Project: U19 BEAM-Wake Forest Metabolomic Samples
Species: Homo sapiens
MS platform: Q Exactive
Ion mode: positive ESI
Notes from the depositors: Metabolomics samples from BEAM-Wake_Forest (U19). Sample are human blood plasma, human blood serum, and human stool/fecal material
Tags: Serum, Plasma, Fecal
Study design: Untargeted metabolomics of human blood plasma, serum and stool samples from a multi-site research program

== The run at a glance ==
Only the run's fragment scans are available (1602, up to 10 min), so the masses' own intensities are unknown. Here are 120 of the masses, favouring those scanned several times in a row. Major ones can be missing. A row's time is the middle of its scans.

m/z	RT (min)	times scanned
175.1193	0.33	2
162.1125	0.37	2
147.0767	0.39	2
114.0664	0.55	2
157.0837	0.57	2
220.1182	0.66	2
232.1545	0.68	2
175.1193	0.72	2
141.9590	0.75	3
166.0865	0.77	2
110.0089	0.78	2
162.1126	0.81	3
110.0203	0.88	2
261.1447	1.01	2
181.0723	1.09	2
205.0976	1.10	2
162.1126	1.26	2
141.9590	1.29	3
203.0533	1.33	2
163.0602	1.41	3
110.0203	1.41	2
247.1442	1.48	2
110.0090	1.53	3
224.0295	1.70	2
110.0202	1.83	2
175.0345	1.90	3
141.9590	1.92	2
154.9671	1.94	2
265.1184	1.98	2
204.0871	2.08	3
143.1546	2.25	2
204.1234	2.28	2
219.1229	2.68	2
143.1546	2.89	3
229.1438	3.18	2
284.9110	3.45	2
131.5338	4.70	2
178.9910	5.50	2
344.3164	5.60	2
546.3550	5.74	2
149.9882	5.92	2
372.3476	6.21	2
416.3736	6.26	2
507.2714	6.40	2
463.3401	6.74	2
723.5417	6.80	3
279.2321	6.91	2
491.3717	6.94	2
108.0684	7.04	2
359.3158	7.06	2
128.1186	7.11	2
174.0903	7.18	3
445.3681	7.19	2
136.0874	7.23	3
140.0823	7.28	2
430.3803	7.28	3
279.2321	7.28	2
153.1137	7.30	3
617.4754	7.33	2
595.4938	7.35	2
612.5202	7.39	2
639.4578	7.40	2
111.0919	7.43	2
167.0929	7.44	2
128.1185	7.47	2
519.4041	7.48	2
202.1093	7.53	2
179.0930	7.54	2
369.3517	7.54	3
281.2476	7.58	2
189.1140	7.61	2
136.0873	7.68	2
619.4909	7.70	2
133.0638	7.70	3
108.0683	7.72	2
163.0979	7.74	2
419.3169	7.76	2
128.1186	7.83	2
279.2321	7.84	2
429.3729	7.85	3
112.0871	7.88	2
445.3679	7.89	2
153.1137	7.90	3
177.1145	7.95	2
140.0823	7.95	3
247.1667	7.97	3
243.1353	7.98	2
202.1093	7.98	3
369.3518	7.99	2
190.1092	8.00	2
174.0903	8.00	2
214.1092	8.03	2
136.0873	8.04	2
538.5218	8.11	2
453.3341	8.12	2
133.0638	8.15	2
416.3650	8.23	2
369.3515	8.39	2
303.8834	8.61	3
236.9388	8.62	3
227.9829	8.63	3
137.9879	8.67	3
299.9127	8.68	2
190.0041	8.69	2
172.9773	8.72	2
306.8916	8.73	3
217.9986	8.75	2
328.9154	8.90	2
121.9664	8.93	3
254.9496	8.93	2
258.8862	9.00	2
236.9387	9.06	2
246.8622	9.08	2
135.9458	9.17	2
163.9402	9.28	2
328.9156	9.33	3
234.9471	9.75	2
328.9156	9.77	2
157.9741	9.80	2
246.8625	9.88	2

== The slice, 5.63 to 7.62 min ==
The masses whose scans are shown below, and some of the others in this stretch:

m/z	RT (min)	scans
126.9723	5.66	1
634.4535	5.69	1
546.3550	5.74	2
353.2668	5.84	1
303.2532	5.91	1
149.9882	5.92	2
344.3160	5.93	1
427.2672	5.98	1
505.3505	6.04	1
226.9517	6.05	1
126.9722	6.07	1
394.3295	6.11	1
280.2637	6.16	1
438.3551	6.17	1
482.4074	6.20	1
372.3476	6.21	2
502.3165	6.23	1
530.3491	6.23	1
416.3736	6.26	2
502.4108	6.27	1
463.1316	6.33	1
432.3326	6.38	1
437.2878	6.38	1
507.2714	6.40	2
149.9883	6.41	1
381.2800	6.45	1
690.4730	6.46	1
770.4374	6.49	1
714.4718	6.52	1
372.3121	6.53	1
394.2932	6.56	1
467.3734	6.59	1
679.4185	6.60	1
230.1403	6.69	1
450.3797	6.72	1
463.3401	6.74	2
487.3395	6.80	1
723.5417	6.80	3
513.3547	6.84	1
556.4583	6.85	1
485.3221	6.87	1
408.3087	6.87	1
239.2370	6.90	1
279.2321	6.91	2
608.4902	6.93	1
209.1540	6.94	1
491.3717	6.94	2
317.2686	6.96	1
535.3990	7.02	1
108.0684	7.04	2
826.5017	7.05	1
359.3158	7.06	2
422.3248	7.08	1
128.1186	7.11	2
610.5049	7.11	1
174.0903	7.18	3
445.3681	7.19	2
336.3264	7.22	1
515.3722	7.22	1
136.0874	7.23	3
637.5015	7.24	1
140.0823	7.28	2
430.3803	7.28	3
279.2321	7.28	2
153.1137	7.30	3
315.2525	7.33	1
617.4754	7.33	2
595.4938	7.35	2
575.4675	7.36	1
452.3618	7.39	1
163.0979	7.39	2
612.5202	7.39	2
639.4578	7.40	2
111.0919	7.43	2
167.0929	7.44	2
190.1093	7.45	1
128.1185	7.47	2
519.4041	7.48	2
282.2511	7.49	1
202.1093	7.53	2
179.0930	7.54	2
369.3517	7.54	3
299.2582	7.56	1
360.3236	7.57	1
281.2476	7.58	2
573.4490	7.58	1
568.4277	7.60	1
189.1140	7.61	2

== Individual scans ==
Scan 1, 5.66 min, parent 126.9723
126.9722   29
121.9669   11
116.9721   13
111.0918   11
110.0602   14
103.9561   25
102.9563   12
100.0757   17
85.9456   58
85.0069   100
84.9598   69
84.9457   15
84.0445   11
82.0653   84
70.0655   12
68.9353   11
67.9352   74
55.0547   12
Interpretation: Formula: undetermined. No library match.

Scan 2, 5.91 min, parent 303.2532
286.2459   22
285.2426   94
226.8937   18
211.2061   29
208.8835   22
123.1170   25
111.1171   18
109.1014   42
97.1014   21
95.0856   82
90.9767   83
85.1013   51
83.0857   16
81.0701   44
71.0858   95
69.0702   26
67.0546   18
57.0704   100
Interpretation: [M+H]+ of MG 14:0, C17H34O4; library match, given at the level the spectrum supports. Belongs to monoacylglycerol.
Peak assignments:
  57.0704 C4H9+
  67.0546 C5H7+
  69.0702 C5H9+
  71.0858 C5H11+
  81.0701 C6H9+
  83.0857 C6H11+
  85.1013 C6H13+
  95.0856 C7H11+
  97.1014 C7H13+
  109.1014 C8H13+
  111.1171 C8H15+ loss of C9H20O4
  123.1170 C9H15+
  211.2061 C14H27O+ loss of C3H8O3
  285.2426 C17H33O3+ loss of H2O

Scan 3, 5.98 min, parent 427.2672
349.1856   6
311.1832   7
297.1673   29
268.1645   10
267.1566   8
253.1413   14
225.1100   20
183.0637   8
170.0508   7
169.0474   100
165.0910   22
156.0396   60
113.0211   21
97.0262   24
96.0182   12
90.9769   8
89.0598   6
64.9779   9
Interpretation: Ion C21H40NaO7+, likely [M+Na]+ of C21H40O7; structure open.
Peak assignments:
  89.0598 C4H9O2+
  97.0262 C3H6NaO2+
  113.0211 C3H6NaO3+
  165.0910 C10H13O2+
  169.0474 C6H10NaO4+
  183.0637 C7H12NaO4+
  225.1100 C10H18NaO4+
  253.1413 C12H22NaO4+ loss of C9H18O3
  267.1566 C13H24NaO4+ loss of C8H16O3
  297.1673 C14H26NaO5+ loss of C7H14O2
  311.1832 C15H28NaO5+ loss of C6H12O2

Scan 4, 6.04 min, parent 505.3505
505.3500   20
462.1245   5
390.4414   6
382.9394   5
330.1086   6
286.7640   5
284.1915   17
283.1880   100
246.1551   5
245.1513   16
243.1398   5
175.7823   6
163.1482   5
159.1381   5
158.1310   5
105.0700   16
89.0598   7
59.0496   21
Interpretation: Ion C28H50NaO6+, likely [M+Na]+ of C28H50O6; structure open. Another ion of the same compound would help confirm this.
Peak assignments:
  59.0496 C3H7O+
  105.0700 C8H9+
  159.1381 C9H19O2+
  163.1482 C12H19+
  245.1513 C14H22NaO2+
  283.1880 C14H28NaO4+
  505.3500 C28H50NaO6+ (precursor)

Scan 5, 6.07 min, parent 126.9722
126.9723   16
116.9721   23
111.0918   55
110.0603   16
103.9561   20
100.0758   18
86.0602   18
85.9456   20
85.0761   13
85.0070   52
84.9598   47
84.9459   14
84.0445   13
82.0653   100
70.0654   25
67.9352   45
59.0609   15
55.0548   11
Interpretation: Formula: undetermined. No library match.

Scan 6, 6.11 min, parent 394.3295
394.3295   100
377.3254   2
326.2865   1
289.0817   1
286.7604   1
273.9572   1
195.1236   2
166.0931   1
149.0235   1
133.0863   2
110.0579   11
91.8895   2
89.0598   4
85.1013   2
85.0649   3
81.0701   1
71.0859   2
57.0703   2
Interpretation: Ion C22H45NNaO3+, likely [M+Na]+ of C22H45NO3; structure open. Likely class: Fatty Acyls. Another ion of the same compound would help confirm this.
Peak assignments:
  57.0703 C4H9+
  71.0859 C5H11+
  81.0701 C6H9+
  85.0649 C5H9O+
  85.1013 C6H13+
  110.0579 C4H9NNaO+
  394.3295 C22H45NNaO3+ (precursor)

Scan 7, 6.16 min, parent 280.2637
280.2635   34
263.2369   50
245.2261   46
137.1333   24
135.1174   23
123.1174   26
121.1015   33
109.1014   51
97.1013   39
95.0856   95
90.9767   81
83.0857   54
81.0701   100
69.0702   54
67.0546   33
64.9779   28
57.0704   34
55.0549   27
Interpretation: A weak lead: FA 18:2 amide, C18H33NO, [M+H]+.
Peak assignments:
  55.0549 C4H7+
  57.0704 C4H9+
  67.0546 C5H7+
  69.0702 C5H9+
  81.0701 C6H9+ loss of C12H25NO
  83.0857 C6H11+ loss of C12H23NO
  95.0856 C7H11+ loss of C11H23NO
  97.1013 C7H13+ loss of C11H21NO
  109.1014 C8H13+ loss of C10H21NO
  121.1015 C9H13+ loss of C9H21NO
  123.1174 C9H15+ loss of C9H19NO
  135.1174 C10H15+ loss of C8H19NO
  137.1333 C10H17+ loss of C8H17NO
  245.2261 C18H29+ loss of H2O + NH3
  263.2369 C18H31O+ loss of NH3
  280.2635 C18H34NO+ (precursor)

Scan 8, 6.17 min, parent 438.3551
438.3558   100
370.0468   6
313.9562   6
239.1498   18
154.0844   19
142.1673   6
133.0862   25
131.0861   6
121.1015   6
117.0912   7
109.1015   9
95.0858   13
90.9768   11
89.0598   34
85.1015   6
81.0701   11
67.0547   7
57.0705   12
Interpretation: Ion C24H49NNaO4+, likely [M+Na]+ of C24H49NO4; structure open. Likely class: Fatty Acyls. Another ion of the same compound would help confirm this.
Peak assignments:
  57.0705 C4H9+
  67.0547 C5H7+
  81.0701 C6H9+
  85.1015 C6H13+
  95.0858 C7H11+
  109.1015 C8H13+
  117.0912 C6H13O2+
  121.1015 C9H13+
  131.0861 C10H11+
  154.0844 C6H13NNaO2+
  438.3558 C24H49NNaO4+ (precursor)

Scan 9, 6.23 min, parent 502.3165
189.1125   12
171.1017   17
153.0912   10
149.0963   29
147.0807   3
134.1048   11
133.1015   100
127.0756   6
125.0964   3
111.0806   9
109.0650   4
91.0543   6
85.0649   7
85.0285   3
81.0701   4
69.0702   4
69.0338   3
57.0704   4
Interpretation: Level 3: C29H40O6 | [M+NH4]+ | O1C(c2ccc(CCC)cc2)OC2C(C(O)CO)OC(c3ccc(CCC)cc3)OC2C1CCC or isomer. (Benzene and substituted derivatives).
Peak assignments:
  85.0649 C5H9O+
  91.0543 C7H7+
  109.0650 C7H9O+
  133.1015 C10H13+
  147.0807 C10H11O+
  149.0963 C10H13O+
  153.0912 C9H13O2+
  171.1017 C9H15O3+
  189.1125 C9H17O4+

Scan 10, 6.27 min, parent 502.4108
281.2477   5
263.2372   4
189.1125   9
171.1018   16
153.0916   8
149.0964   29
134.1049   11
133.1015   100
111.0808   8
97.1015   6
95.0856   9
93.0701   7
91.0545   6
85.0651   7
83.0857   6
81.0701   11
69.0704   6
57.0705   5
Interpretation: Ion formula probably C28H56NO6+.
Peak assignments:
  57.0705 C4H9+
  69.0704 C5H9+
  81.0701 C6H9+
  83.0857 C6H11+
  85.0651 C5H9O+
  91.0545 C7H7+
  93.0701 C7H9+
  95.0856 C7H11+
  97.1015 C7H13+
  111.0808 C7H11O+
  133.1015 C10H13+
  149.0964 C10H13O+
  153.0916 C9H13O2+
  171.1018 C9H15O3+
  189.1125 C9H17O4+
  263.2372 C18H31O+
  281.2477 C18H33O2+

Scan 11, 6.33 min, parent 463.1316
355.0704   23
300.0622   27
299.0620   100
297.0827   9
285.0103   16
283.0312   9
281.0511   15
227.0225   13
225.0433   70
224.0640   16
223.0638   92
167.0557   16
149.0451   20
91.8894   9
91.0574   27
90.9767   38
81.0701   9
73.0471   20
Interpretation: By mass alone: 149.0451 C5H9O5+, 81.0701 C6H9+. Formula: undetermined. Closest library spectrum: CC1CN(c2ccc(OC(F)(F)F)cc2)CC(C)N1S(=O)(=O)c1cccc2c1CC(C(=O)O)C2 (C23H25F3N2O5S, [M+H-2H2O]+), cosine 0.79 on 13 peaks; too weak to name it.

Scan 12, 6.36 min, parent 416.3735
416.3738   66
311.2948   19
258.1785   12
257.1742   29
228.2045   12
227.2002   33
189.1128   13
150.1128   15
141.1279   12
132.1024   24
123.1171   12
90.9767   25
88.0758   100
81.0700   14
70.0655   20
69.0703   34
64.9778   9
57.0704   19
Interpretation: Ion formula probably C24H50NO4+.
Peak assignments:
  57.0704 C4H9+
  69.0703 C5H9+
  70.0655 C4H8N+
  81.0700 C6H9+
  88.0758 C4H10NO+
  123.1171 C9H15+
  132.1024 C6H14NO2+
  141.1279 C9H17O+
  150.1128 C6H16NO3+
  189.1128 C9H17O4+
  227.2002 C14H27O2+ loss of C10H23NO2
  311.2948 C20H39O2+ loss of C4H11NO2
  416.3738 C24H50NO4+ (precursor)

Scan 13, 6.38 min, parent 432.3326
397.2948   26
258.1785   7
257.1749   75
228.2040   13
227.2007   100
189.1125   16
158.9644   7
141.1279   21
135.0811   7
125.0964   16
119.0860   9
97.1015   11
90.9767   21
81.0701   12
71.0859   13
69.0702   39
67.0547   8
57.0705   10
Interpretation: Ion C23H46NO6+, likely [M+NH4]+ of C23H42O6; structure open. Likely class: Fatty Acyls.
Peak assignments:
  57.0705 C4H9+
  67.0547 C5H7+
  69.0702 C5H9+
  71.0859 C5H11+
  81.0701 C6H9+
  97.1015 C7H13+
  119.0860 C9H11+
  125.0964 C8H13O+
  135.0811 C9H11O+
  141.1279 C9H17O+
  189.1125 C9H17O4+
  227.2007 C14H27O2+
  257.1749 C14H25O4+ loss of C9H21NO2
  397.2948 C23H41O5+ loss of H2O + NH3
Candidates for C23H42O6 [M+NH4]+, with the chance of each:
  CCCCCCCCC(=O)OCC(C)(C)COC(=O)CCCCCCCC(=O)O (in silico), p=0.17
  not listed, p=0.83

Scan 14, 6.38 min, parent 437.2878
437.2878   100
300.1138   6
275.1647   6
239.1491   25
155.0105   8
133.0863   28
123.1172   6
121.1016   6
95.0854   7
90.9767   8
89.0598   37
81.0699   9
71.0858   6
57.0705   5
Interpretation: Elutes with scan 13, and the two masses fit one molecule, C23H42O6, as [M+NH4]+ there and [M+Na]+ here. The ion is then C23H42NaO6+.
Peak assignments:
  57.0705 C4H9+
  71.0858 C5H11+
  81.0699 C6H9+
  95.0854 C7H11+
  121.1016 C9H13+
  123.1172 C9H15+
  239.1491 C10H23O6+ loss of C13H19Na
  437.2878 C23H42NaO6+ (precursor)

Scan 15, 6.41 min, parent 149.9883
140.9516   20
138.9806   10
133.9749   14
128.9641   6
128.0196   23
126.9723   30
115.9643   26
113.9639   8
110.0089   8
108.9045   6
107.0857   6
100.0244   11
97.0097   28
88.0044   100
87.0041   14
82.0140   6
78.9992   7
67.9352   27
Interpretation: Formula: undetermined. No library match.

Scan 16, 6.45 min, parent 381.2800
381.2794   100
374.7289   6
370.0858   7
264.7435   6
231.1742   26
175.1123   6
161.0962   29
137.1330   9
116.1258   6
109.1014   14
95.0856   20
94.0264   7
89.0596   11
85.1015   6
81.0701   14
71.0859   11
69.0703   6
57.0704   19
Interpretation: By mass alone: 137.1330 C10H17+, 109.1014 C8H13+, 95.0856 C7H11+, 89.0596 C4H9O2+, 85.1015 C6H13+, 81.0701 C6H9+, 71.0859 C5H11+, 69.0703 C5H9+, 57.0704 C4H9+. Possible markers: 89.0596 (polyethylene glycol unit). Tentative formulas, best first: C26H37O2+ 0.45. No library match.

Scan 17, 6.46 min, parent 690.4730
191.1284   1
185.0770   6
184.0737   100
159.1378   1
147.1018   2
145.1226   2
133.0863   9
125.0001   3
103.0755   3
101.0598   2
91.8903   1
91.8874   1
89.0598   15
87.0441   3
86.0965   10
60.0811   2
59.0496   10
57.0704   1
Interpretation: Tentative formulas, best first: C43H64NO6+ 0.55; C36H69NO9P+ 0.10. Assuming C43H64NO6+: assigned ions: 86.0965 C5H12N+, 59.0496 C3H7O+. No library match.

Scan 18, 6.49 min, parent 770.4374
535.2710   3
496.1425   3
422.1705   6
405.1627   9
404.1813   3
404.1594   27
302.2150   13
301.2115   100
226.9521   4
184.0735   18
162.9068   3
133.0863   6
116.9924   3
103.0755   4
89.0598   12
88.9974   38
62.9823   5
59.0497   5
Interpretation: By mass alone: 133.0863 C6H13O3+, 89.0598 C4H9O2+. Formula: undetermined. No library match.

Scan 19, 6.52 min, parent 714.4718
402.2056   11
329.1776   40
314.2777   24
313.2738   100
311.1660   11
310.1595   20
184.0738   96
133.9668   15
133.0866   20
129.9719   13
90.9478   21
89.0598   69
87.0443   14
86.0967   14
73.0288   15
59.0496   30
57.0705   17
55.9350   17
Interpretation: By mass alone: 133.0866 C6H13O3+, 89.0598 C4H9O2+, 87.0443 C4H7O2+, 86.0967 C5H12N+, 73.0288 C3H5O2+, 59.0496 C3H7O+, 57.0705 C4H9+. Possible markers: 133.0866 (polyethylene glycol unit), 89.0598 (polyethylene glycol unit). Formula: undetermined. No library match.

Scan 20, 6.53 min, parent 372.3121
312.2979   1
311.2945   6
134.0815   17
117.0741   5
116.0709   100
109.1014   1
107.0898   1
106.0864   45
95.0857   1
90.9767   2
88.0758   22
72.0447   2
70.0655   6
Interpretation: Level 3: related to the [M+H]+ ion of aminoadipic acid-C16:0, CCCCCCCCCCCCCCCC(=O)NC(CCCC(=O)O)C(=O)O, with -CO (-27.9949 Da). (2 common, 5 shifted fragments) So [M+H]+ of C21H41NO4. The scaffold is a hypothesis.
Peak assignments:
  70.0655 C4H8N+
  88.0758 C4H10NO+
  95.0857 C7H11+
  109.1014 C8H13+
  116.0709 C5H10NO2+
  134.0815 C5H12NO3+

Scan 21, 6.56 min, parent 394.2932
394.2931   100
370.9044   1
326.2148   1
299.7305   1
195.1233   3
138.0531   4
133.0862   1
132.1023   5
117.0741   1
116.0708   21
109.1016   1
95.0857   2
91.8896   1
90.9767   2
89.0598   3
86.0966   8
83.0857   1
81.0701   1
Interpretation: Elutes with scan 20, and the two masses fit one molecule, C21H41NO4, as [M+H]+ there and [M+Na]+ here. The ion is then C21H41NNaO4+.
Peak assignments:
  81.0701 C6H9+
  83.0857 C6H11+
  86.0966 C5H12N+
  95.0857 C7H11+
  109.1016 C8H13+
  116.0708 C5H10NO2+
  132.1023 C6H14NO2+
  138.0531 C5H9NNaO2+
  394.2931 C21H41NNaO4+ (precursor)

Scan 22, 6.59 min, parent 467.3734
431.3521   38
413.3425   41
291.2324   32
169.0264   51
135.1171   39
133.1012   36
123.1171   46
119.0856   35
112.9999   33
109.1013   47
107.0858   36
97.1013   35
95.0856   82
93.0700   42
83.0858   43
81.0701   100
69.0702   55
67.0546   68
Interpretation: The ion is C28H51O5+.
Peak assignments:
  67.0546 C5H7+
  69.0702 C5H9+
  81.0701 C6H9+
  83.0858 C6H11+
  93.0700 C7H9+
  95.0856 C7H11+
  97.1013 C7H13+
  107.0858 C8H11+
  109.1013 C8H13+
  119.0856 C9H11+
  123.1171 C9H15+
  133.1012 C10H13+
  135.1171 C10H15+
  291.2324 C19H31O2+ loss of C9H20O3
  413.3425 C28H45O2+ loss of 3 H2O
  431.3521 C28H47O3+ loss of 2 H2O

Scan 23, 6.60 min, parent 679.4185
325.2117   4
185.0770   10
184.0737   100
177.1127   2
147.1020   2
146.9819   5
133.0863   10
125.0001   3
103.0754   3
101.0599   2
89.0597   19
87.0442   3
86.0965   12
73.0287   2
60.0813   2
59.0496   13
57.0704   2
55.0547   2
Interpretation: By mass alone: 133.0863 C6H13O3+, 89.0597 C4H9O2+, 86.0965 C5H12N+, 59.0496 C3H7O+. Possible markers: 89.0597 (polyethylene glycol unit). Formula: undetermined. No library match.

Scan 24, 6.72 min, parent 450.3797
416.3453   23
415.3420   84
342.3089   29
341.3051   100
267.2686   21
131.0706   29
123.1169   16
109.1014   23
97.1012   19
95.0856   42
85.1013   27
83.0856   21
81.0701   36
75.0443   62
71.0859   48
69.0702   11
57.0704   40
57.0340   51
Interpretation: [M+NH4]+ of C24H48O6; a weak lead is 3-(2,3-Dihydroxypropoxy)-2-hydroxypropyl stearate, CCCCCCCCCCCCCCCCCC(=O)OCC(O)COCC(O)CO or something close to it. Likely class: Glycerolipids.
Peak assignments:
  57.0340 C3H5O+
  57.0704 C4H9+
  69.0702 C5H9+
  71.0859 C5H11+
  75.0443 C3H7O2+
  81.0701 C6H9+
  83.0856 C6H11+
  85.1013 C6H13+
  95.0856 C7H11+
  97.1012 C7H13+
  109.1014 C8H13+
  123.1169 C9H15+
  131.0706 C6H11O3+
  341.3051 C21H41O3+
  415.3420 C24H47O5+ loss of H2O + NH3

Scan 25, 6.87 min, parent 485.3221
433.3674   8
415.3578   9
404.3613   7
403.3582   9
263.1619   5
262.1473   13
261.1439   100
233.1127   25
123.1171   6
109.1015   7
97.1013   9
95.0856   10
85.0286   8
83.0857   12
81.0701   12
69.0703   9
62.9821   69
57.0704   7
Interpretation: By mass alone: 123.1171 C9H15+, 109.1015 C8H13+, 97.1013 C7H13+, 95.0856 C7H11+, 85.0286 C4H5O2+, 83.0857 C6H11+, 81.0701 C6H9+, 69.0703 C5H9+, 57.0704 C4H9+. Formula: undetermined. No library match.

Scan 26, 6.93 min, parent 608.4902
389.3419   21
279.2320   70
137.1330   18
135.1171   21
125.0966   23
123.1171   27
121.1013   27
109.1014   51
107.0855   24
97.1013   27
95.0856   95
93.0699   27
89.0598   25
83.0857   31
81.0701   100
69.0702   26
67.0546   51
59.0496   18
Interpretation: Tentative formulas, best first: C36H66NO6+ 0.58. Top candidate: [M+NH4]+ of C36H62O6. Assuming C36H66NO6+: fragment formulas: 389.3419 C26H45O2+, 279.2320 C18H31O2+, 137.1330 C10H17+, 135.1171 C10H15+, 125.0966 C8H13O+, 123.1171 C9H15+, 121.1013 C9H13+, 109.1014 C8H13+, 107.0855 C8H11+, 97.1013 C7H13+, 95.0856 C7H11+, 93.0699 C7H9+, 83.0857 C6H11+, 81.0701 C6H9+, 69.0702 C5H9+, 67.0546 C5H7+, 59.0496 C3H7O+. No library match.

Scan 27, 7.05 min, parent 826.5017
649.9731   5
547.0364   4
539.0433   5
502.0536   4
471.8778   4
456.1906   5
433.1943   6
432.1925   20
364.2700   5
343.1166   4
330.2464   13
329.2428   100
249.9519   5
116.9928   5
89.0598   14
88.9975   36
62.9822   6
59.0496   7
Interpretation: By mass alone: 89.0598 C4H9O2+, 59.0496 C3H7O+. Formula: undetermined. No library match.

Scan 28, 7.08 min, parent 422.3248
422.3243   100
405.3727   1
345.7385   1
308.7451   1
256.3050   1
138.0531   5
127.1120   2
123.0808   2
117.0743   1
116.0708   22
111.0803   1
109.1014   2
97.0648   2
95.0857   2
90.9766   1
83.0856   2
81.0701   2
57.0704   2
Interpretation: By mass alone: 127.1120 C8H15O+, 123.0808 C8H11O+, 116.0708 C5H10NO2+, 111.0803 C7H11O+, 109.1014 C8H13+, 97.0648 C6H9O+, 95.0857 C7H11+, 83.0856 C6H11+, 81.0701 C6H9+, 57.0704 C4H9+. Formula: undetermined. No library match.

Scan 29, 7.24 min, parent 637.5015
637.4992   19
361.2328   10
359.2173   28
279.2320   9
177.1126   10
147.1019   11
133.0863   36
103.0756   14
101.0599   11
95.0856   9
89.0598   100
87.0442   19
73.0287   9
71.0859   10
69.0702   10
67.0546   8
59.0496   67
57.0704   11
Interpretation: By mass alone: 147.1019 C7H15O3+, 133.0863 C6H13O3+, 103.0756 C5H11O2+, 101.0599 C5H9O2+, 95.0856 C7H11+, 89.0598 C4H9O2+, 87.0442 C4H7O2+, 73.0287 C3H5O2+, 71.0859 C5H11+, 69.0702 C5H9+, 67.0546 C5H7+, 59.0496 C3H7O+, 57.0704 C4H9+. Possible markers: 133.0863 (polyethylene glycol unit), 89.0598 (polyethylene glycol unit). Formula: undetermined. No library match.

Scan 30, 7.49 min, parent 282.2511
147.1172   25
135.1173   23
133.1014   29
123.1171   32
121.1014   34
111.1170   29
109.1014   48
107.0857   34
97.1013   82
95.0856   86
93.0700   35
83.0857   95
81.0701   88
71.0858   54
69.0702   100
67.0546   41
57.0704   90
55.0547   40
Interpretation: Ion formula probably C18H33O2+. The selected precursor is its M+1 isotope peak.

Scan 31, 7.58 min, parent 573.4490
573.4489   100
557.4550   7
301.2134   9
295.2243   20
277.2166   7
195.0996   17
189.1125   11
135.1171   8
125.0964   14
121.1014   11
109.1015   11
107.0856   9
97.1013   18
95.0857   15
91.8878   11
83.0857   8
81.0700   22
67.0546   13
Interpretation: By mass alone: 135.1171 C10H15+, 125.0964 C8H13O+, 121.1014 C9H13+, 109.1015 C8H13+, 107.0856 C8H11+, 97.1013 C7H13+, 95.0857 C7H11+, 83.0857 C6H11+, 81.0700 C6H9+, 67.0546 C5H7+. Formula: undetermined. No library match.

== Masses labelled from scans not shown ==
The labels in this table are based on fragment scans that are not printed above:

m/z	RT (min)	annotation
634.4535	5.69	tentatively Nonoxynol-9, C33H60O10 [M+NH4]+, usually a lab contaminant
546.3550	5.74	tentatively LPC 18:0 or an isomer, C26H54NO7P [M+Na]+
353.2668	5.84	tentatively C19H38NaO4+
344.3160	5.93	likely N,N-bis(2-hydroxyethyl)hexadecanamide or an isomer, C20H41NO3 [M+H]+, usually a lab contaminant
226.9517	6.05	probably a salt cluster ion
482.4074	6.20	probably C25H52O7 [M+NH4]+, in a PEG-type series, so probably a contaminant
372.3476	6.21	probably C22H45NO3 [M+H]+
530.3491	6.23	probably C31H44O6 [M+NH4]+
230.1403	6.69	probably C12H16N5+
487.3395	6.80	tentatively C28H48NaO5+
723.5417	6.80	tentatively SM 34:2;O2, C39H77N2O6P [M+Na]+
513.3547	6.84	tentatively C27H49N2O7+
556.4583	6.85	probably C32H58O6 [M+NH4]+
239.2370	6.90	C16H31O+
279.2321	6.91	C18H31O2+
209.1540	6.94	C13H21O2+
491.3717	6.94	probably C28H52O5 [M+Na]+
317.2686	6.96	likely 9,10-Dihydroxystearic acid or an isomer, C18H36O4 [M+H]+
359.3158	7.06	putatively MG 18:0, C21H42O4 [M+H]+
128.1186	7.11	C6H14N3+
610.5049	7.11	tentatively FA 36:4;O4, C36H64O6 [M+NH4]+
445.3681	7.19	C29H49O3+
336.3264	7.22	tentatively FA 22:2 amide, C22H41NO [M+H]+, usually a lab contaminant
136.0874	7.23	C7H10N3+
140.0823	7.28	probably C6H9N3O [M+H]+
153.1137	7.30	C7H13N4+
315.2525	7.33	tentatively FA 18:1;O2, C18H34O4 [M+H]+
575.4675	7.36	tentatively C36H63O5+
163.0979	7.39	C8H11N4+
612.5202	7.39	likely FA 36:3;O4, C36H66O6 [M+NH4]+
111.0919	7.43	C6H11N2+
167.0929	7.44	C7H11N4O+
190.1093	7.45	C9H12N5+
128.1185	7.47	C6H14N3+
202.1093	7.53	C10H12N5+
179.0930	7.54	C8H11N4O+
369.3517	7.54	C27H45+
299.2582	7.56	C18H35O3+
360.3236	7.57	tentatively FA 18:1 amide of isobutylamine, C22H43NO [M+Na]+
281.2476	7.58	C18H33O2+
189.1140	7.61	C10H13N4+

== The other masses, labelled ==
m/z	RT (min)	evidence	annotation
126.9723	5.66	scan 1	no label
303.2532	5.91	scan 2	putatively MG 14:0, C17H34O4 [M+H]+
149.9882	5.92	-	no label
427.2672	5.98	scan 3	probably C21H40O7 [M+Na]+
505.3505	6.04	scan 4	probably C28H50O6 [M+Na]+
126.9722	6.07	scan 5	no label
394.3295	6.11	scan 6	probably C22H45NO3 [M+Na]+
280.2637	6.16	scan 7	tentatively FA 18:2 amide, C18H33NO [M+H]+
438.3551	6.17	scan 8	probably C24H49NO4 [M+Na]+
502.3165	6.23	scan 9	tentatively CCCc1ccc(C2OC(C(O)CO)C3OC(c4ccc(CCC)cc4)OC(CCC)C3O2)cc1 or an isomer, C29H40O6 [M+NH4]+
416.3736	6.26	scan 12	tentatively C24H50NO4+
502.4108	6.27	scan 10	tentatively C28H56NO6+
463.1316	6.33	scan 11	no label
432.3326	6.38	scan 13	probably C23H42O6 [M+NH4]+
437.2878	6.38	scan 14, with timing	probably [M+Na]+ of the molecule that gives 432.3326 (C23H42O6)
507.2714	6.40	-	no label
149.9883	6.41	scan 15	no label
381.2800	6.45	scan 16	no label
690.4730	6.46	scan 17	no label
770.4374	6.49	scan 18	no label
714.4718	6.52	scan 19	no label
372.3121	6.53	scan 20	probably C21H41NO4 [M+H]+
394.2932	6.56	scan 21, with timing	probably [M+Na]+ of the molecule that gives 372.3121 (C21H41NO4)
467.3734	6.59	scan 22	C28H51O5+
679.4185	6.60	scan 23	no label
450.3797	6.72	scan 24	tentatively 3-(2,3-Dihydroxypropoxy)-2-hydroxypropyl stearate or an isomer, C24H48O6 [M+NH4]+, usually a lab contaminant
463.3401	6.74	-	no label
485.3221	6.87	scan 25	no label
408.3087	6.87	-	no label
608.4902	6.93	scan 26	no label
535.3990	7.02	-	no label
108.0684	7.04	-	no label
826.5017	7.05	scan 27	no label
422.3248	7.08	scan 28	no label
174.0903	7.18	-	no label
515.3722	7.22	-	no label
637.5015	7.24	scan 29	no label
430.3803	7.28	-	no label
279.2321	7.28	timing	probably [M+H-2H2O]+ of the molecule that gives 315.2525 (tentatively FA 18:1;O2)
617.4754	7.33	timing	probably [M+Na]+ of the molecule that gives 612.5202 (likely FA 36:3;O4)
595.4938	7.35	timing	probably [M+H]+ of the molecule that gives 612.5202 (likely FA 36:3;O4)
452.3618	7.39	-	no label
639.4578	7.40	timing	probably [M+2Na-H]+ of the molecule that gives 612.5202 (likely FA 36:3;O4)
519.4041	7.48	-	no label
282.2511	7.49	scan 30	perhaps an isotope peak of C18H33O2+
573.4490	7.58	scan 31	no label
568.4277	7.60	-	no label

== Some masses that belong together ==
- At 6.38 min, 2 masses probably come from one molecule, C23H42O6: 432.3326 [M+NH4]+ and 437.2878 [M+Na]+.
- At 6.53 min, 2 masses probably come from one molecule, C21H41NO4: 372.3121 [M+H]+ and 394.2932 [M+Na]+.
- At 7.33 min, 2 masses probably come from one molecule, tentatively FA 18:1;O2 (C18H34O4): 315.2525 [M+H]+ and 279.2321 [M+H-2H2O]+.
- At 7.39 min, 4 masses probably come from one molecule, likely FA 36:3;O4 (C36H66O6): 612.5202 [M+NH4]+, 595.4938 [M+H]+, 617.4754 [M+Na]+ and 639.4578 [M+2Na-H]+.